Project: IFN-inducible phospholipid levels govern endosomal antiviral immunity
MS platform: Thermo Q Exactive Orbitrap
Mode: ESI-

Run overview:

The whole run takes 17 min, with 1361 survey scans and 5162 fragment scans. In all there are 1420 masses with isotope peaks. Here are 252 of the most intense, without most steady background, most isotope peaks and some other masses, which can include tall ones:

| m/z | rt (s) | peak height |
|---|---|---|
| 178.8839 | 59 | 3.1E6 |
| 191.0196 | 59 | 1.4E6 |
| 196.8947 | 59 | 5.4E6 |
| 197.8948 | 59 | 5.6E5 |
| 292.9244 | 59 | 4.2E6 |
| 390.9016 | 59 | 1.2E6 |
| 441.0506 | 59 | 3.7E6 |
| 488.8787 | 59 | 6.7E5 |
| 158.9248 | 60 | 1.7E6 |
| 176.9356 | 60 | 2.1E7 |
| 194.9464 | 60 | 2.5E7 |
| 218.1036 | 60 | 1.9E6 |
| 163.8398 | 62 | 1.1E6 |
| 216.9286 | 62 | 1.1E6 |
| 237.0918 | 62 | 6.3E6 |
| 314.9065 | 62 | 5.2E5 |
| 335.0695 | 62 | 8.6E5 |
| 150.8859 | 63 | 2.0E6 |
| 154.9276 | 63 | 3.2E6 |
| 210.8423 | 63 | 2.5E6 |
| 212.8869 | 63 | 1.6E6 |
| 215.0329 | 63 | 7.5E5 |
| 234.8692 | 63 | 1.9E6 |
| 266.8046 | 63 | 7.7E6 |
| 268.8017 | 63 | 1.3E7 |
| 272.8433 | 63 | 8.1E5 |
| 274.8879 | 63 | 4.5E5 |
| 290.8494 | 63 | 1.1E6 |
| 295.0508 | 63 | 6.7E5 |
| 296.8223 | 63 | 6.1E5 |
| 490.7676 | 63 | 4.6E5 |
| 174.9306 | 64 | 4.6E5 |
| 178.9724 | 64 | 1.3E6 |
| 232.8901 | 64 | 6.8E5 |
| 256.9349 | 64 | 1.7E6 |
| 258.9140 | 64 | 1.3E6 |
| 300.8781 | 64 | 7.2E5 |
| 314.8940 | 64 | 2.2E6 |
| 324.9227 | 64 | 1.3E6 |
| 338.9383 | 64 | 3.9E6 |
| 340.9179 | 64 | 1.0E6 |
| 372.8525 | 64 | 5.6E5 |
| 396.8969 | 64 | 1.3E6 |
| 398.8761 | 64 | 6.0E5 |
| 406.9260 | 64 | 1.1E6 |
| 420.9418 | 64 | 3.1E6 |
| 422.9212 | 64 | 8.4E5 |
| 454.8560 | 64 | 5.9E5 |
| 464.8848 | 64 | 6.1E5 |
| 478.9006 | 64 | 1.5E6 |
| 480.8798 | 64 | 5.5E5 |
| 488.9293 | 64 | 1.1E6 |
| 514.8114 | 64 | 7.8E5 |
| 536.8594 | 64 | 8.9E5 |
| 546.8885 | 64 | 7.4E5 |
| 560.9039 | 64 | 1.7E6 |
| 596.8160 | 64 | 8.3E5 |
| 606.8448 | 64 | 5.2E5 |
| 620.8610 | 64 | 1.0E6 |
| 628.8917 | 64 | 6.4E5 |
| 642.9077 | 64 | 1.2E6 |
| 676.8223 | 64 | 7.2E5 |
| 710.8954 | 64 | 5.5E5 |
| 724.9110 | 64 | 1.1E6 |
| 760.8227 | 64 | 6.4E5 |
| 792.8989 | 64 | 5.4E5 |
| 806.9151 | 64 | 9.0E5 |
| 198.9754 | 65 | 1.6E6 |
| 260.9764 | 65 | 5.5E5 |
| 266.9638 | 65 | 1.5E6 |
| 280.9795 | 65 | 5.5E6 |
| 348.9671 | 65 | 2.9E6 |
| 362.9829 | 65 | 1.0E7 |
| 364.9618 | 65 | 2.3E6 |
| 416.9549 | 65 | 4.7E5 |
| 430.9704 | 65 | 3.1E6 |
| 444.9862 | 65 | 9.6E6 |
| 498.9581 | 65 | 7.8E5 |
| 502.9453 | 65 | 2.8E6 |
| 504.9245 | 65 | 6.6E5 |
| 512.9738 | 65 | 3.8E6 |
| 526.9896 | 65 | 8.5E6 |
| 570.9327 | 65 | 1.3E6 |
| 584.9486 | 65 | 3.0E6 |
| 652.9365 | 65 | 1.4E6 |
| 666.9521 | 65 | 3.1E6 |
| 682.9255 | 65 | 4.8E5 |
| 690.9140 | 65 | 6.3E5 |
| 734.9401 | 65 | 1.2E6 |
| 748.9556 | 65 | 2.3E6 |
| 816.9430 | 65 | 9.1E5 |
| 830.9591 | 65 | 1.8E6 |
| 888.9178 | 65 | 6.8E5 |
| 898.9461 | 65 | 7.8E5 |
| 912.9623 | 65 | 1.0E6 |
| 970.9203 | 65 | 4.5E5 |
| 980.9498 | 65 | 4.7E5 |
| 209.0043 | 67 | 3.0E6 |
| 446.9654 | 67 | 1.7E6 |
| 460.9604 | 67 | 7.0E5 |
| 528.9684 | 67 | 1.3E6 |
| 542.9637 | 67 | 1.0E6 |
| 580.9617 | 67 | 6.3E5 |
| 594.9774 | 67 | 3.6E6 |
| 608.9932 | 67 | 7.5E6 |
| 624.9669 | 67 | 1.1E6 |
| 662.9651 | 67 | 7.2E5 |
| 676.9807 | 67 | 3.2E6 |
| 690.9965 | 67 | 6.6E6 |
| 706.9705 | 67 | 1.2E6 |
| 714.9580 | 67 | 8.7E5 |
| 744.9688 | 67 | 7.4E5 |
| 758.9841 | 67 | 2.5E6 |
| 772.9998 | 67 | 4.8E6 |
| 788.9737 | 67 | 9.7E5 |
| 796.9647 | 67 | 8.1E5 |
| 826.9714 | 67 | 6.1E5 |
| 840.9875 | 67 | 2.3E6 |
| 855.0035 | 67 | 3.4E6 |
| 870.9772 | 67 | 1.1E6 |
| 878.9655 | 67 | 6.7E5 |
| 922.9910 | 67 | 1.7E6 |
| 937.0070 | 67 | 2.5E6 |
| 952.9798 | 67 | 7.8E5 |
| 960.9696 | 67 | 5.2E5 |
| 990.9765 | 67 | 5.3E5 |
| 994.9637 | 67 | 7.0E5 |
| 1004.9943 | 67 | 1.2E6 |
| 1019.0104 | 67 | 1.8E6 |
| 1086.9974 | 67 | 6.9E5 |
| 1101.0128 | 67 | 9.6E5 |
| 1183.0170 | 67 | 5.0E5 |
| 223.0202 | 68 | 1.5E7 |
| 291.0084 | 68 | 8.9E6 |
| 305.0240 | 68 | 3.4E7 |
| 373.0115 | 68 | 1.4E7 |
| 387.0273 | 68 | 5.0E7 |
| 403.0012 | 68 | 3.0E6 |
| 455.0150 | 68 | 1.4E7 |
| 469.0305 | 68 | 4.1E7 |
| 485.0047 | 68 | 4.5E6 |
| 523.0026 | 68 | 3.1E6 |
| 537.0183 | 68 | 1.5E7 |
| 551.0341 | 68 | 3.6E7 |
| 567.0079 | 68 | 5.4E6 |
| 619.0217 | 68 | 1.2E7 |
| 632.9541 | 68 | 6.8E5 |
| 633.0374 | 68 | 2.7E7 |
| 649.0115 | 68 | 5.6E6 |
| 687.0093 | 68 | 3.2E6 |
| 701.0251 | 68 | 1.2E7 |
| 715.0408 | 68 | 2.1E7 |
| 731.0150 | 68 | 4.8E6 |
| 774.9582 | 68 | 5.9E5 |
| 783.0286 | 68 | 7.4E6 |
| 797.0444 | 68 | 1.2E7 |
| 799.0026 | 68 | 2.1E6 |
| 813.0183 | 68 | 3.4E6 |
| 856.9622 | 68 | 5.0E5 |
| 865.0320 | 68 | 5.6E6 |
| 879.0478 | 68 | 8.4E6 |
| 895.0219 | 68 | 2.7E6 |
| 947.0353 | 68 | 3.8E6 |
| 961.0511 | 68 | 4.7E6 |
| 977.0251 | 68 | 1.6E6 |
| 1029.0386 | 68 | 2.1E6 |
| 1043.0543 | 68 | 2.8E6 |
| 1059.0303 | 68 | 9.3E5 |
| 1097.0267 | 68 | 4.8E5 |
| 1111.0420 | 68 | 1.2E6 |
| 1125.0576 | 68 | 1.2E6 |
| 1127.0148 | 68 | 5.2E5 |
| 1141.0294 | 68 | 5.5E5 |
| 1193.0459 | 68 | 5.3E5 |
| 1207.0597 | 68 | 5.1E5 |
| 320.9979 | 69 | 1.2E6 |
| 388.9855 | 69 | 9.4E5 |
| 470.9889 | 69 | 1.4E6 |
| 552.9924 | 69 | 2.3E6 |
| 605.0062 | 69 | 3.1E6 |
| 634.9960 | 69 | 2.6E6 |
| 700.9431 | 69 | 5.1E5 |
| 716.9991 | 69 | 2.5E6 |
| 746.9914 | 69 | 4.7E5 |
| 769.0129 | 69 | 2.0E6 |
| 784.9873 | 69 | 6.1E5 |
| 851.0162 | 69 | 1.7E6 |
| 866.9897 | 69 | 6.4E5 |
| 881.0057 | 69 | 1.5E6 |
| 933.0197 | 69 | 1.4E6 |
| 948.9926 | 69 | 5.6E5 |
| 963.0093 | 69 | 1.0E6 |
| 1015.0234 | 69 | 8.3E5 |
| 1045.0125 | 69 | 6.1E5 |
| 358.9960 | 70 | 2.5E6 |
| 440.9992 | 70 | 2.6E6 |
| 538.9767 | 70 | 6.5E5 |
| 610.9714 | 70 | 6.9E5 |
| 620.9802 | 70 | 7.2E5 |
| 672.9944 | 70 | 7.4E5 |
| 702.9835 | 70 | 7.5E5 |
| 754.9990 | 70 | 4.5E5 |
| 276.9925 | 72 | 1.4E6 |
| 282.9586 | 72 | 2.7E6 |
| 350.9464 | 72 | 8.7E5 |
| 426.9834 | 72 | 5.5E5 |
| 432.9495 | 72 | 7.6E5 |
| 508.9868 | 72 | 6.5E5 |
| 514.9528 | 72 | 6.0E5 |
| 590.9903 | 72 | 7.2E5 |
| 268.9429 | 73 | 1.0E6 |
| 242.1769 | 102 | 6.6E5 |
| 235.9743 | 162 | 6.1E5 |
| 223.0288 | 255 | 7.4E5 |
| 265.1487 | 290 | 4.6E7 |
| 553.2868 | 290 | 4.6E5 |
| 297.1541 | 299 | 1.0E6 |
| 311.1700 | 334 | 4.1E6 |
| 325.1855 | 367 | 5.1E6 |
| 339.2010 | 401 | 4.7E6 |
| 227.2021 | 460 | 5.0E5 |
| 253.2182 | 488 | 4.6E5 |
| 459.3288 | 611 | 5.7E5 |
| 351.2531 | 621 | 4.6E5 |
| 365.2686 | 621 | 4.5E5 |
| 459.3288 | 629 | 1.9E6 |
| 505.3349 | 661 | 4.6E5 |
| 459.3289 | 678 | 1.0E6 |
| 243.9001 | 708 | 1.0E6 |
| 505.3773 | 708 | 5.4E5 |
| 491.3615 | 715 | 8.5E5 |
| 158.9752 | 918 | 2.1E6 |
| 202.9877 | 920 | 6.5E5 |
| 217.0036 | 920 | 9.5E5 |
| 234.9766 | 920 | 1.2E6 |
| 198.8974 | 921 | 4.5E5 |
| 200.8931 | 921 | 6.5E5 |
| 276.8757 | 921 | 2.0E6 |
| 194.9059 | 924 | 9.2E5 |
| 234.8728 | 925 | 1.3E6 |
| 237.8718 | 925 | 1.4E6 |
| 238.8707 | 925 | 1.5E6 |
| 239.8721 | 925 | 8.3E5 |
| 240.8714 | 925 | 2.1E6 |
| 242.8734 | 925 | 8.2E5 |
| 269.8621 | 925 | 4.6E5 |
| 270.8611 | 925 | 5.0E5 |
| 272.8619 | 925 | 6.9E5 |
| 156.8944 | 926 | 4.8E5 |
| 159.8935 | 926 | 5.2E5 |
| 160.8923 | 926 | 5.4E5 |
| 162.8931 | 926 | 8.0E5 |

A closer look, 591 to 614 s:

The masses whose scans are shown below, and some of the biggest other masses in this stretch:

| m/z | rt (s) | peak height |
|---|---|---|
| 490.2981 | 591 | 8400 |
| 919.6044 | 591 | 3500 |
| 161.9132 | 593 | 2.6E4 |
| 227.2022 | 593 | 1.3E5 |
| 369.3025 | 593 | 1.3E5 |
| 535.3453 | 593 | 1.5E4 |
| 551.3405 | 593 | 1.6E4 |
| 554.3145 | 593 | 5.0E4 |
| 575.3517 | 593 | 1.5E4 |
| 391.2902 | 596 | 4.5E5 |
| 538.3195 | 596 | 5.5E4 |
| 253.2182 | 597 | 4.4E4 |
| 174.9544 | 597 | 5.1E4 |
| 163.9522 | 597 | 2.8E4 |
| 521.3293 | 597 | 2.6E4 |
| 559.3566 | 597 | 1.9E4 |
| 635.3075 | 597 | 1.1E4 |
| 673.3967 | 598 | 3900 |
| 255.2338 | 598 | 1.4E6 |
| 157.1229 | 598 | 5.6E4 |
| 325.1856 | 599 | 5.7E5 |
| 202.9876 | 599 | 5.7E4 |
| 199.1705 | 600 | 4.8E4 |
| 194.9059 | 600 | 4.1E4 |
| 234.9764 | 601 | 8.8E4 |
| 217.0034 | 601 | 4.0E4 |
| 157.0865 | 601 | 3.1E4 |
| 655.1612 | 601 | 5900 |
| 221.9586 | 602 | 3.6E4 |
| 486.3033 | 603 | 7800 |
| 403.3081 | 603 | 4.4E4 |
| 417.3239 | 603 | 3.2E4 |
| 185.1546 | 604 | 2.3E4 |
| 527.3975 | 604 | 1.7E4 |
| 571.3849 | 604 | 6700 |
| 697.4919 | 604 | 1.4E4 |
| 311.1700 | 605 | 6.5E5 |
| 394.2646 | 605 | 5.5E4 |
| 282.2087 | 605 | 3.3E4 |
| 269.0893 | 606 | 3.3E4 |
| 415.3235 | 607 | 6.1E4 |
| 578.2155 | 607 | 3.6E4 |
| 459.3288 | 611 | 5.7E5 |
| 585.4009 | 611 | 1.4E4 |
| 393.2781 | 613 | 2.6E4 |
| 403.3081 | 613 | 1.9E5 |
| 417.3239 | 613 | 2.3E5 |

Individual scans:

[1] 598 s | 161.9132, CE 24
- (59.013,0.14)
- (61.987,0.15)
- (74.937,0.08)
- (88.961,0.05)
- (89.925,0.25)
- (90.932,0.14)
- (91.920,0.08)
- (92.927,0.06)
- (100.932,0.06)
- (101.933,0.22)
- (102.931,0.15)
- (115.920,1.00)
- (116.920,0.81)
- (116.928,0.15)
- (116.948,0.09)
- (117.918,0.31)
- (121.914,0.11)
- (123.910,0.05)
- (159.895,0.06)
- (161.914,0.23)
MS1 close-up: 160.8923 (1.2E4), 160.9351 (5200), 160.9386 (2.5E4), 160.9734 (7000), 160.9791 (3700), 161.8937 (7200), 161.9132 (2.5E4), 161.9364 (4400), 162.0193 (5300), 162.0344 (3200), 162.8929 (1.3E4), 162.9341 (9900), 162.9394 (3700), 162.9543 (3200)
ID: Likely inorganic or metal-containing ion.

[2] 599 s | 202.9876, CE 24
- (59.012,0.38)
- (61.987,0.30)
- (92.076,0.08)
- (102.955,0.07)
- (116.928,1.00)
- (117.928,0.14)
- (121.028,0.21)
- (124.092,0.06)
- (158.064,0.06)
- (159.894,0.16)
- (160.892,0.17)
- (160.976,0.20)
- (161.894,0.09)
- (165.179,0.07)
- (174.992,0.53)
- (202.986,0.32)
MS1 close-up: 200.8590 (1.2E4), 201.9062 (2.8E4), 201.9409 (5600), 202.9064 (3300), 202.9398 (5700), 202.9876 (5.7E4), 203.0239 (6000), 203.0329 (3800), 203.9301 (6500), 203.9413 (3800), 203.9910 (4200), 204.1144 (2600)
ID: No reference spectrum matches. Formula: undetermined. Mass differences fit CO to 174.992, C2H2O to 160.976.

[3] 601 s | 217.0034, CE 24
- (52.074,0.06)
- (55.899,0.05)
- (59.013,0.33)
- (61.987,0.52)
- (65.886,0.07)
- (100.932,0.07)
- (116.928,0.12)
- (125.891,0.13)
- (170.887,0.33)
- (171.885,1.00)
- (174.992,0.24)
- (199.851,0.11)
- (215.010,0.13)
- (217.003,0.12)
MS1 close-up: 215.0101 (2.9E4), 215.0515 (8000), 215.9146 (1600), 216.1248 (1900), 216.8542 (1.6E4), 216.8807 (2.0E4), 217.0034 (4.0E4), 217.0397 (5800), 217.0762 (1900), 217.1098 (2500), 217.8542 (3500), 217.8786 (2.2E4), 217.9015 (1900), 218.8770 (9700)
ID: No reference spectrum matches. Formula: undetermined. The spectrum may be mixed.

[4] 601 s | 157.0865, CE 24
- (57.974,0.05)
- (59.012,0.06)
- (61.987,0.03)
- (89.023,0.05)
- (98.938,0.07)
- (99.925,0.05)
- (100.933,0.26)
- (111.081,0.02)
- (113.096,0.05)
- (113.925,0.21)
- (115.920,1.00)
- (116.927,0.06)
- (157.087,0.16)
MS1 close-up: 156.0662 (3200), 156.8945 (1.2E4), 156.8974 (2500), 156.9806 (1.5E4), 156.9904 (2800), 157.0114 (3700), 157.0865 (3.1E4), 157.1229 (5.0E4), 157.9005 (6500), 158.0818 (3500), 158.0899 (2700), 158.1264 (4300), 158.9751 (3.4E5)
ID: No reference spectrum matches. Formula: undetermined. The spectrum may be mixed.

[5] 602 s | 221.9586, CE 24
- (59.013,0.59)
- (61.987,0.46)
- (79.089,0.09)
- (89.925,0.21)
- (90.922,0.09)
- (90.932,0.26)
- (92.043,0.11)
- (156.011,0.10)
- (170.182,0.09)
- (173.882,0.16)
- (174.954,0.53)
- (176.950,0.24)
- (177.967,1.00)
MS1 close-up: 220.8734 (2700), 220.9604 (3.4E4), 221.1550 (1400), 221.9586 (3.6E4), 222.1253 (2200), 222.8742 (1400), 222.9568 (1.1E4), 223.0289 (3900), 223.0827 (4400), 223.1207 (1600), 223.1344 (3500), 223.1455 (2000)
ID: Likely inorganic or metal-containing ion.

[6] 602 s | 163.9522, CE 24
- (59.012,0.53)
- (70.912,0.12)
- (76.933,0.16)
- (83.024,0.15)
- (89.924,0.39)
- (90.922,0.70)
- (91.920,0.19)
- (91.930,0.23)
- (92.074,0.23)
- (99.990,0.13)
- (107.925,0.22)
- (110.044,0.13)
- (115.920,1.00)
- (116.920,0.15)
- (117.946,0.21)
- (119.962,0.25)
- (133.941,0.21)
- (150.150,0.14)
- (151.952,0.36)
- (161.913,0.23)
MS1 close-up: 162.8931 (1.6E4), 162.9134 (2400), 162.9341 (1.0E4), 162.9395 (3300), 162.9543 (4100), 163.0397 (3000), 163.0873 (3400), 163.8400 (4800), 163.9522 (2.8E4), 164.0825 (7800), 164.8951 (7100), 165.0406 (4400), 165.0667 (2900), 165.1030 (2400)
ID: Likely inorganic or metal-containing ion.

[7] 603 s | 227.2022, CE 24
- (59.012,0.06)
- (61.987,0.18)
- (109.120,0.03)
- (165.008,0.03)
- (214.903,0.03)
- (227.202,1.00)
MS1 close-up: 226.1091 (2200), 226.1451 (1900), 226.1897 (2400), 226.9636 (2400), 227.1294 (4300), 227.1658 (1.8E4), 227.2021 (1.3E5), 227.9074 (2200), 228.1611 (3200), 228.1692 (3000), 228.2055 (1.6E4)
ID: Tentative composition C14H27O2-.

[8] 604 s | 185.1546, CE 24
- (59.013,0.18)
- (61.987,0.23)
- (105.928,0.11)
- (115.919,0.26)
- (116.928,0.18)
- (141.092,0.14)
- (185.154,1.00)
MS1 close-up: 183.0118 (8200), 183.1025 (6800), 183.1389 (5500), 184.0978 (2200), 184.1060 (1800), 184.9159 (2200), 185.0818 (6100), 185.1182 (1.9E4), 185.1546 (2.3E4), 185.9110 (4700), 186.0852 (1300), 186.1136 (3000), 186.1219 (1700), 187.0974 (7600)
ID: Tentative composition C11H21O2-. This scan alone may not settle the call. The spectrum may be mixed.

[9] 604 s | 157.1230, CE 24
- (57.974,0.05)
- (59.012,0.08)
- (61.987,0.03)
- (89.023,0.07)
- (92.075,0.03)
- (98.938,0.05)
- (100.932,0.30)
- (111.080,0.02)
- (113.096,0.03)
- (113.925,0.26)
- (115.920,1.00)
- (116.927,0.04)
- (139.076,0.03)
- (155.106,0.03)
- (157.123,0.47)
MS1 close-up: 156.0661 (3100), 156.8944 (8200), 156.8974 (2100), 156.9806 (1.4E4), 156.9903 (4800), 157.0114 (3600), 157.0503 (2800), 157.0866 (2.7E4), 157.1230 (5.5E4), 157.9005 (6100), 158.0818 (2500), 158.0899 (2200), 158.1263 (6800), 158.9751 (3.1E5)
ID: Tentative composition C9H17O2-. Much of the strong signal is not assigned to this ion. The spectrum may be mixed.

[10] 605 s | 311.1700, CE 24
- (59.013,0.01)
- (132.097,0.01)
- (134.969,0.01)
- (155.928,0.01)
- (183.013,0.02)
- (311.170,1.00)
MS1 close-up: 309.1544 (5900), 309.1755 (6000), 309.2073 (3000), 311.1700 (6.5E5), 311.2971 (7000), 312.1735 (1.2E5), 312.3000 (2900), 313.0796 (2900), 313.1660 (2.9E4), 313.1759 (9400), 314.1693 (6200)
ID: Likely formula C17H28O3S ([M-H]-, ion C17H27O3S-). Likely class: Benzene and substituted derivatives. This scan alone may not settle the call.
Fragment ions:
- m/z 311.170 precursor
- m/z 183.013 C8H7O3S- loss of C9H20
- m/z 59.013 C2H3O2-

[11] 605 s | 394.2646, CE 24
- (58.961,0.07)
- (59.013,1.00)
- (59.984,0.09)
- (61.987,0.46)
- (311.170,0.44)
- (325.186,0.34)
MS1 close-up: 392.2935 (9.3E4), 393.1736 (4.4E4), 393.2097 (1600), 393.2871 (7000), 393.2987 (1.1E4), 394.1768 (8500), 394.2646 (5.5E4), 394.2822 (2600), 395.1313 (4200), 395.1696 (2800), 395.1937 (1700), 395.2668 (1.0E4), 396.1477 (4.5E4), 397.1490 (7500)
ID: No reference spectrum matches. Tentative formulas, best first: C19H40NO5S-, score 0.22.

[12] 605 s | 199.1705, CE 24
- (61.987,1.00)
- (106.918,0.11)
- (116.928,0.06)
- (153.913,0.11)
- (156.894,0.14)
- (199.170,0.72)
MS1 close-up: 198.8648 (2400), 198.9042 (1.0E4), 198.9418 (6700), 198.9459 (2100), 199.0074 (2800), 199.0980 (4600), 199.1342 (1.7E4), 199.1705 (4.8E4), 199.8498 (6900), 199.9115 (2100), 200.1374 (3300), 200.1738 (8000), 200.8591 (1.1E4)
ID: Likely inorganic or metal-containing ion. The spectrum may be mixed.

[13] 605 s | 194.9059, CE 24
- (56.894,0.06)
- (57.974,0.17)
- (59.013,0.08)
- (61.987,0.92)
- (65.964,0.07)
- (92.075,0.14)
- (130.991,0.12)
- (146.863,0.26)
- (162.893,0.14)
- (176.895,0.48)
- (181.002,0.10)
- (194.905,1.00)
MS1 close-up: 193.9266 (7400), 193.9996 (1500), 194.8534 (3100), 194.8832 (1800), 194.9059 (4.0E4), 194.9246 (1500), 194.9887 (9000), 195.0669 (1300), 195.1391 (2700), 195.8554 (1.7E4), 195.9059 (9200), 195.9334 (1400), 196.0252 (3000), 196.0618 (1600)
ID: Likely inorganic or metal-containing ion.

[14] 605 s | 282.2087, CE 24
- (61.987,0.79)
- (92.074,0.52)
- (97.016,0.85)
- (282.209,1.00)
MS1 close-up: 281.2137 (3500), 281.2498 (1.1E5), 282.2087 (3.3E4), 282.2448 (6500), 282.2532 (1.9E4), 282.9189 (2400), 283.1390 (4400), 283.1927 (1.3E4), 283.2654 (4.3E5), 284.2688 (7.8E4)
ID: Tentative composition C16H28NO3-. This scan alone may not settle the call.

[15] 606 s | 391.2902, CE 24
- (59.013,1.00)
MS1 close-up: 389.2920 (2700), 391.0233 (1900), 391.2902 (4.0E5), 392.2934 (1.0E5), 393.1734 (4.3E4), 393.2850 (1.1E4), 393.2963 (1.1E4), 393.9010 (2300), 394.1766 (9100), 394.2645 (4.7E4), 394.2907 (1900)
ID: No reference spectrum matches. Tentative formulas, best first: C21H43O4S-, score 0.19.

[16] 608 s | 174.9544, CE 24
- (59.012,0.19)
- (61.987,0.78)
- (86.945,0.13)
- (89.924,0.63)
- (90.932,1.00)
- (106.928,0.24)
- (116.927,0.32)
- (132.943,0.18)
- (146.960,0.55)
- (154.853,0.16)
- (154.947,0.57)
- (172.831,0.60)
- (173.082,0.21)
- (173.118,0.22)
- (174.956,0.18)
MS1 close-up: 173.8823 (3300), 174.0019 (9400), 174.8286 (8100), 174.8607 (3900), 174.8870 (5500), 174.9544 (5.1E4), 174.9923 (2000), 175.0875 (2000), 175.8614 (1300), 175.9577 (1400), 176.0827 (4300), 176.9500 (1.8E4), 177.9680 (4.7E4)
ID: Likely inorganic or metal-containing ion.

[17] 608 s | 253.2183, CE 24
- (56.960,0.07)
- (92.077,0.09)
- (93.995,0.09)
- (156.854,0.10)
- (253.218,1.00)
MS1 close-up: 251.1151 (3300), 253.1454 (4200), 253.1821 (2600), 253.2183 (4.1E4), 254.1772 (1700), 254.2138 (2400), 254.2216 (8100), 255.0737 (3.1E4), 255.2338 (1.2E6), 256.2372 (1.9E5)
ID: Tentative composition C16H29O2-. Possibly formed in the source.

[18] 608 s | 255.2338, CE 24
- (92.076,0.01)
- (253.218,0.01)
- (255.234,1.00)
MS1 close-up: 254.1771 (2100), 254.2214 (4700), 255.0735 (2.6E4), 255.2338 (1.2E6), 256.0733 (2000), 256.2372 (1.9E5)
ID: Likely formula C16H32O2 ([M-H]-, ion C16H31O2-).

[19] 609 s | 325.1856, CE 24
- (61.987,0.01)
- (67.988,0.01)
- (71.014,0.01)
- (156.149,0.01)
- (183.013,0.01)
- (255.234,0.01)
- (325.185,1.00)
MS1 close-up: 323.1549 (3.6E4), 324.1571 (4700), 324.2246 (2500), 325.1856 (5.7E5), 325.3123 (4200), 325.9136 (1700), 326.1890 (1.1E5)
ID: The ion is C18H29O3S-. This scan alone may not settle the call.

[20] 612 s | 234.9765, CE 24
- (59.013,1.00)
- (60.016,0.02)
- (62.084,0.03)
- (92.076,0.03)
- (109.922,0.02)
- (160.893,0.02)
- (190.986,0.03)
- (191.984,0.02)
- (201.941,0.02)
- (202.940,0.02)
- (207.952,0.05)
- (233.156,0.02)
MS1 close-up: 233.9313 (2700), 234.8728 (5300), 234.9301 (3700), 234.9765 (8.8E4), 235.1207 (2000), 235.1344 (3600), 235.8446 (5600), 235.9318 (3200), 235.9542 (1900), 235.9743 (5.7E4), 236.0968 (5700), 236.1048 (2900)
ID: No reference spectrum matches. Tentative formulas, best first: C6H4ClN2O6-, score 0.78.

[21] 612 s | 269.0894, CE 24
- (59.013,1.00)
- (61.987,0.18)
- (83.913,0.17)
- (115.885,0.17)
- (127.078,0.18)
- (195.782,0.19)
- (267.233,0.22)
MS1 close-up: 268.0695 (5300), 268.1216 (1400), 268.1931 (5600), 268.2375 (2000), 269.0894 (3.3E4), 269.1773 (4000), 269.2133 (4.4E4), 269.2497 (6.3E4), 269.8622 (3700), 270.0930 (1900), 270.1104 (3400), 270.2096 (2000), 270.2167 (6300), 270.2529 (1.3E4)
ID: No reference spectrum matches. Tentative formulas, best first: C9H17O9-, score 0.17. The spectrum may be mixed.

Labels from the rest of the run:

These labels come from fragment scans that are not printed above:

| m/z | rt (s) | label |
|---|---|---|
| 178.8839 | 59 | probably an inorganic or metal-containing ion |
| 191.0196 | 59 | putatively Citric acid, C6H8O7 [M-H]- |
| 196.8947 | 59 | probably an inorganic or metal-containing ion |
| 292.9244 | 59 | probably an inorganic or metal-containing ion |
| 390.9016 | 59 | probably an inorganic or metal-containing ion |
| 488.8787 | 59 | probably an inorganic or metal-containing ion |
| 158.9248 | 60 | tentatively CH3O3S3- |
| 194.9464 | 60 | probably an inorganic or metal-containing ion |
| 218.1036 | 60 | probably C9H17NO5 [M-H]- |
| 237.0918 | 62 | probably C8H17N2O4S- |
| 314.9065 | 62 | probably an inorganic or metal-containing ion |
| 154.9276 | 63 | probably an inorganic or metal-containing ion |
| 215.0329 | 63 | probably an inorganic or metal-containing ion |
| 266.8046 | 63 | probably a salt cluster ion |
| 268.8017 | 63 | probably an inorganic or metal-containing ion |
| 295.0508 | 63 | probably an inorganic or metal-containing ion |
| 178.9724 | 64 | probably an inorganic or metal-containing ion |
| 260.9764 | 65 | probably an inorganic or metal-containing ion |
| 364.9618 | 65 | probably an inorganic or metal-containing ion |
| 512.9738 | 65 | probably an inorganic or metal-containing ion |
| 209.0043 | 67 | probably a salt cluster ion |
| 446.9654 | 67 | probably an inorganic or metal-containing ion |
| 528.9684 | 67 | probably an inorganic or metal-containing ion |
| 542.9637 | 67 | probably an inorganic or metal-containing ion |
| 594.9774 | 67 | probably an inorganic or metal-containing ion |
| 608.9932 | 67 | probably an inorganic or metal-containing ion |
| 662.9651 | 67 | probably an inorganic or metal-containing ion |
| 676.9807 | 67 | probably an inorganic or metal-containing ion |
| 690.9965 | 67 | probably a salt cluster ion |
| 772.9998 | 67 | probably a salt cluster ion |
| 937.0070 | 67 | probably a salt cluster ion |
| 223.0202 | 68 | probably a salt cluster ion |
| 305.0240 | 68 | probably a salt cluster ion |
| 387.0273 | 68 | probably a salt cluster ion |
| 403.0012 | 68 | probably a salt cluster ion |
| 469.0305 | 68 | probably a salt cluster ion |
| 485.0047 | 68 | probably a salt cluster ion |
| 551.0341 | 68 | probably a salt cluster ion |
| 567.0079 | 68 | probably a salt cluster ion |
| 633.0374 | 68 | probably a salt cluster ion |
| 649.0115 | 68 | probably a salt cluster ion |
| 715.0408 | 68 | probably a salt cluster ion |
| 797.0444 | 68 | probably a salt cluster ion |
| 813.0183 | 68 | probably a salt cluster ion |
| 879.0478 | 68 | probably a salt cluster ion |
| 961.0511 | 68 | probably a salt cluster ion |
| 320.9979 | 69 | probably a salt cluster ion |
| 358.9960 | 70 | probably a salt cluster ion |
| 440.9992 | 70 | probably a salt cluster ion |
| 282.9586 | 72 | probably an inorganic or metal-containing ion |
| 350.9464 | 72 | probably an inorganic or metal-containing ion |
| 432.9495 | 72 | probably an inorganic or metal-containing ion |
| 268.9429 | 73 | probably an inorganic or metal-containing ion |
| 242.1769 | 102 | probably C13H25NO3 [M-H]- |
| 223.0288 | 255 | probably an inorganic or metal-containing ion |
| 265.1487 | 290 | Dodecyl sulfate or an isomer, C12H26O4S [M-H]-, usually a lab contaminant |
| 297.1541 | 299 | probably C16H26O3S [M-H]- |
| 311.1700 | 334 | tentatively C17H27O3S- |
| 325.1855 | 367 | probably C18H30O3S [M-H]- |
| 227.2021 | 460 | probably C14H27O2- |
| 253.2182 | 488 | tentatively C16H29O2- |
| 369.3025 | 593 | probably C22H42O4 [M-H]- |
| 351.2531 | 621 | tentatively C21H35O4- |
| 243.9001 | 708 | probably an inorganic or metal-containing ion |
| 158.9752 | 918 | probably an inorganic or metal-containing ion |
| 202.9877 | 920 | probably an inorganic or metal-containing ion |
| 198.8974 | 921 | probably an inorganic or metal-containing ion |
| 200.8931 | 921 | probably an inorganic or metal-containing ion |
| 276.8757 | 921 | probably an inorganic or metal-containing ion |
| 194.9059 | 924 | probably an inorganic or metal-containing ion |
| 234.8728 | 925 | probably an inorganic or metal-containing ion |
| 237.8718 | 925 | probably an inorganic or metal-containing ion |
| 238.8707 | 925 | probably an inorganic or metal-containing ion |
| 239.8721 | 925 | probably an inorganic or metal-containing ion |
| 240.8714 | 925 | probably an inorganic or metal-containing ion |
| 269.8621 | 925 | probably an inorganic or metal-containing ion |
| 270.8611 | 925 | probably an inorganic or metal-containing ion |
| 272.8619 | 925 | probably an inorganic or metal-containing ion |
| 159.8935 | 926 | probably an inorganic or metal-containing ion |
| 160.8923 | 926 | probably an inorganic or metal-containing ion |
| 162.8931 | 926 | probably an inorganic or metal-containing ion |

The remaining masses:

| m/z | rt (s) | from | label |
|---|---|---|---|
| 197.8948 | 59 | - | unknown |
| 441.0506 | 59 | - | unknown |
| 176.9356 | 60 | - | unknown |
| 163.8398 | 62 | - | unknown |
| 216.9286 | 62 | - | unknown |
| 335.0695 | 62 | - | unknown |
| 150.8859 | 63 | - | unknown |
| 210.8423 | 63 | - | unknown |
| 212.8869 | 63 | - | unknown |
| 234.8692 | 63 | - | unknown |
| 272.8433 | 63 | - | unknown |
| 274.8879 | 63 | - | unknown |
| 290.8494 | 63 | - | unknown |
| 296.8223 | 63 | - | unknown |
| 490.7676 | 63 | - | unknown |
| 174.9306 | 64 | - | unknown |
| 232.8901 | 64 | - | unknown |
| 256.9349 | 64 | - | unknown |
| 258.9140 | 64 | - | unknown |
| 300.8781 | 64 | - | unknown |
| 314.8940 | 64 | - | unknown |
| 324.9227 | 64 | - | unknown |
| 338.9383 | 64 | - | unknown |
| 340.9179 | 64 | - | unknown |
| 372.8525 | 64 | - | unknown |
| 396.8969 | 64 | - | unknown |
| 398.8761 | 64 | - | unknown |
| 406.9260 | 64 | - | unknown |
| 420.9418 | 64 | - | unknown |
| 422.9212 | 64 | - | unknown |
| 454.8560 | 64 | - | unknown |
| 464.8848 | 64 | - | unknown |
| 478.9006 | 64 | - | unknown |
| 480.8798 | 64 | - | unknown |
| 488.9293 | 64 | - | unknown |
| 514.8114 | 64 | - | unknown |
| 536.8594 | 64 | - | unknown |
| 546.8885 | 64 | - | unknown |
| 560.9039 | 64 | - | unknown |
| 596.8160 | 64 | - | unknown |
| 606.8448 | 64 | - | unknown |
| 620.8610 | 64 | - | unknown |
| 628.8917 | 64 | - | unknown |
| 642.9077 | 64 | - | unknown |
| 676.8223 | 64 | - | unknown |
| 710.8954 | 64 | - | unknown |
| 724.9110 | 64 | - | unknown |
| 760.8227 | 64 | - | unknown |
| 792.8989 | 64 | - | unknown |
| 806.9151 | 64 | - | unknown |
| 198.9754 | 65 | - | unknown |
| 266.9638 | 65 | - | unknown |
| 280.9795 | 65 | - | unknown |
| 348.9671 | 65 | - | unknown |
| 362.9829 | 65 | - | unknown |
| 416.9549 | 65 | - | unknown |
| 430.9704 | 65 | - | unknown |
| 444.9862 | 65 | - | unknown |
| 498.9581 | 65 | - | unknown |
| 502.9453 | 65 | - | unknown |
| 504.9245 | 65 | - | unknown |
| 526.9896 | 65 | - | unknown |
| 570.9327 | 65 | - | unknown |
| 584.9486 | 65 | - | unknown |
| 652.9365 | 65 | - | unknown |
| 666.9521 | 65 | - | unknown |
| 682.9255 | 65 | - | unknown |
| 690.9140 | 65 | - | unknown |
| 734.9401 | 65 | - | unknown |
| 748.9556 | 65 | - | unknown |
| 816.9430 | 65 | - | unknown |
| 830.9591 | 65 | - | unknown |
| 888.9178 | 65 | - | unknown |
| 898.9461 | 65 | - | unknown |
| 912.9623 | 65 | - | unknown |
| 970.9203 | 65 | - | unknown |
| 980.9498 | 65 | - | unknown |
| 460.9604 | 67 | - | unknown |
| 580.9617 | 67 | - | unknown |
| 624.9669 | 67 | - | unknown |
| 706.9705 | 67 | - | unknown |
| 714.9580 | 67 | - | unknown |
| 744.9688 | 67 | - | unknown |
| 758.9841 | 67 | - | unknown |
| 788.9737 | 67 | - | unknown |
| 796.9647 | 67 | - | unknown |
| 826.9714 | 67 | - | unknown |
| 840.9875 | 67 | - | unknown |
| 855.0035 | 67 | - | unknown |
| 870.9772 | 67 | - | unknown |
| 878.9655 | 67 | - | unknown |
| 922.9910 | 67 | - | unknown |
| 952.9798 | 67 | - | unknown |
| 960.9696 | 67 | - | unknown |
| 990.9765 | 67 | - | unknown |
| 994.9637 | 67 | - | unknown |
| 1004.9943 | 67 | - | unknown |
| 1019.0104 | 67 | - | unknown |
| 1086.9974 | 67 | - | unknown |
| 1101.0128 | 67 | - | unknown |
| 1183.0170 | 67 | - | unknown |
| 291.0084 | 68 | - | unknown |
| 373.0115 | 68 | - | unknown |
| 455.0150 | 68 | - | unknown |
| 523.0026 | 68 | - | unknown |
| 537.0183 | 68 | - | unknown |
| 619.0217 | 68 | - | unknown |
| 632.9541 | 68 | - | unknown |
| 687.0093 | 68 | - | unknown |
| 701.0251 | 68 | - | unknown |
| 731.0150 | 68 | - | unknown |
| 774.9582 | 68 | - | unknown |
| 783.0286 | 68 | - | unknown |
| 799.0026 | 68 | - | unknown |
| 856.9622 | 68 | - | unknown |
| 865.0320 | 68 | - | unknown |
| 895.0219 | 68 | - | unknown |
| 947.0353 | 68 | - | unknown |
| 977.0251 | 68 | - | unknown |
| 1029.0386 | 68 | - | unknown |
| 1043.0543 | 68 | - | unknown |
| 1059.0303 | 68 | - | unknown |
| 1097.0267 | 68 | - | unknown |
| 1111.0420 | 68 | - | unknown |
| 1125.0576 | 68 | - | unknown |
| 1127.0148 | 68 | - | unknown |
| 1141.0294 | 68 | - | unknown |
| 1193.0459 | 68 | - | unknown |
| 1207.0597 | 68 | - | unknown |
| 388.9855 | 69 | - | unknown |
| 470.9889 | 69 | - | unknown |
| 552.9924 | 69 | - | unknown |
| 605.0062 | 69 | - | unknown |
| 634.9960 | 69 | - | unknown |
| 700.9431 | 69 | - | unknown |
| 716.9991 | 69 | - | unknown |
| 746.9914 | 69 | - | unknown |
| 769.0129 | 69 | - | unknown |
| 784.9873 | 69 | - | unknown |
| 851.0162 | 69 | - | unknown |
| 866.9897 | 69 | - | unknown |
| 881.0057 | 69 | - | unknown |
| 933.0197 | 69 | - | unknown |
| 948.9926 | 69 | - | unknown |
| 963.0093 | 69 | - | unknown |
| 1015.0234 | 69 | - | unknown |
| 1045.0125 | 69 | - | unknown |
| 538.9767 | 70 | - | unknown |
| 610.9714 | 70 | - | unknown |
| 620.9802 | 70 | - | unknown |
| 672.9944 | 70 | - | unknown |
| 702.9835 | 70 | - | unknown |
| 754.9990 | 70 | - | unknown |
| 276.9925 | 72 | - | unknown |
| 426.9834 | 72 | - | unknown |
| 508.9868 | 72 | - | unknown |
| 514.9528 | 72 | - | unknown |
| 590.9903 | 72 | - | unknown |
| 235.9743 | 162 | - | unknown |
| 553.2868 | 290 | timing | probably [2M+Na-2H]- of the molecule that gives 265.1487 (Dodecyl sulfate or an isomer), usually a lab contaminant |
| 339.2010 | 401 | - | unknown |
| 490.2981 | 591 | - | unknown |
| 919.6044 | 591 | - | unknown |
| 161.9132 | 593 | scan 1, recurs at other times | probably an inorganic or metal-containing ion (perhaps background, or a peak's tail) |
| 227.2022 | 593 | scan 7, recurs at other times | tentatively C14H27O2- (perhaps background, or a peak's tail) |
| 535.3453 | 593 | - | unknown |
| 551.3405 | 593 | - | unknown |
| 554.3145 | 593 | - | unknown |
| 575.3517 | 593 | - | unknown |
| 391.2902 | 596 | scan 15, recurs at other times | unknown (perhaps background, or a peak's tail) |
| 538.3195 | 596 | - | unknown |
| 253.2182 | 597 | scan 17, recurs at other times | tentatively C16H29O2- (perhaps background, or a peak's tail) |
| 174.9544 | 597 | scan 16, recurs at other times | probably an inorganic or metal-containing ion (perhaps background, or a peak's tail) |
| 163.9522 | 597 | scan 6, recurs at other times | probably an inorganic or metal-containing ion (perhaps background, or a peak's tail) |
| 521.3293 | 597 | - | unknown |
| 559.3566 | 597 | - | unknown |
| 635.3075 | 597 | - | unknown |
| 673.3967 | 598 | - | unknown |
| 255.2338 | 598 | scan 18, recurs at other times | probably C16H32O2 [M-H]- (perhaps background, or a peak's tail) |
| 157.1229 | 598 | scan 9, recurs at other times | tentatively C9H17O2- (the spectrum may be mixed) (perhaps background, or a peak's tail) |
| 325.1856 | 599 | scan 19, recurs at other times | probably C18H29O3S- (perhaps background, or a peak's tail) |
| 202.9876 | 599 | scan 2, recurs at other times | unknown (perhaps background, or a peak's tail) |
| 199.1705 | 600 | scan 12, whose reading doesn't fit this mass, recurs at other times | unknown (perhaps background, or a peak's tail) |
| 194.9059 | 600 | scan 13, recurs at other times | probably an inorganic or metal-containing ion (perhaps background, or a peak's tail) |
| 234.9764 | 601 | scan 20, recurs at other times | unknown (perhaps background, or a peak's tail) |
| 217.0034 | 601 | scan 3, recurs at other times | unknown (perhaps background, or a peak's tail) |
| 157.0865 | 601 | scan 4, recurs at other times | unknown (perhaps background, or a peak's tail) |
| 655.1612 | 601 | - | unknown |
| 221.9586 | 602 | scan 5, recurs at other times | probably an inorganic or metal-containing ion (perhaps background, or a peak's tail) |
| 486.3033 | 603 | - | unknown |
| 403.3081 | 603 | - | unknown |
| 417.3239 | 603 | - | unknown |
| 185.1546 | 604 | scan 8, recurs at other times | tentatively C11H21O2- (the spectrum may be mixed) (perhaps background, or a peak's tail) |
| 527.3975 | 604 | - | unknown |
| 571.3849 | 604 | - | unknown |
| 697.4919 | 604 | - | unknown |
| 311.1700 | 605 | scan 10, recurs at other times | probably C17H28O3S [M-H]- (perhaps background, or a peak's tail) |
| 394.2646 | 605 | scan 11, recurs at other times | unknown (perhaps background, or a peak's tail) |
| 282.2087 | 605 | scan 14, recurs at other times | tentatively C16H28NO3- (perhaps background, or a peak's tail) |
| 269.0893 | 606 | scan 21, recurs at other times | unknown (perhaps background, or a peak's tail) |
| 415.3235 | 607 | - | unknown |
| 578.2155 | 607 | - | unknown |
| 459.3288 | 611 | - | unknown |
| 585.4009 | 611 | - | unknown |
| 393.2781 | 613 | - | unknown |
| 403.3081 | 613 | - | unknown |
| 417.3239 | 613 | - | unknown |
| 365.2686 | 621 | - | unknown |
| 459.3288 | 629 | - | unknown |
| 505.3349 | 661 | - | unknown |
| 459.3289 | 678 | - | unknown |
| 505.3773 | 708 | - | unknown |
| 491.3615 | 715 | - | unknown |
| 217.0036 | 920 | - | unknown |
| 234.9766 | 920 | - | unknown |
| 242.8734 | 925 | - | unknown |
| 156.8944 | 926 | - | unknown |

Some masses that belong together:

- At 290 s, 2 masses probably come from one molecule, Dodecyl sulfate or an isomer (C12H26O4S), usually a lab contaminant: 265.1487 [M-H]- and 553.2868 [2M+Na-2H]-.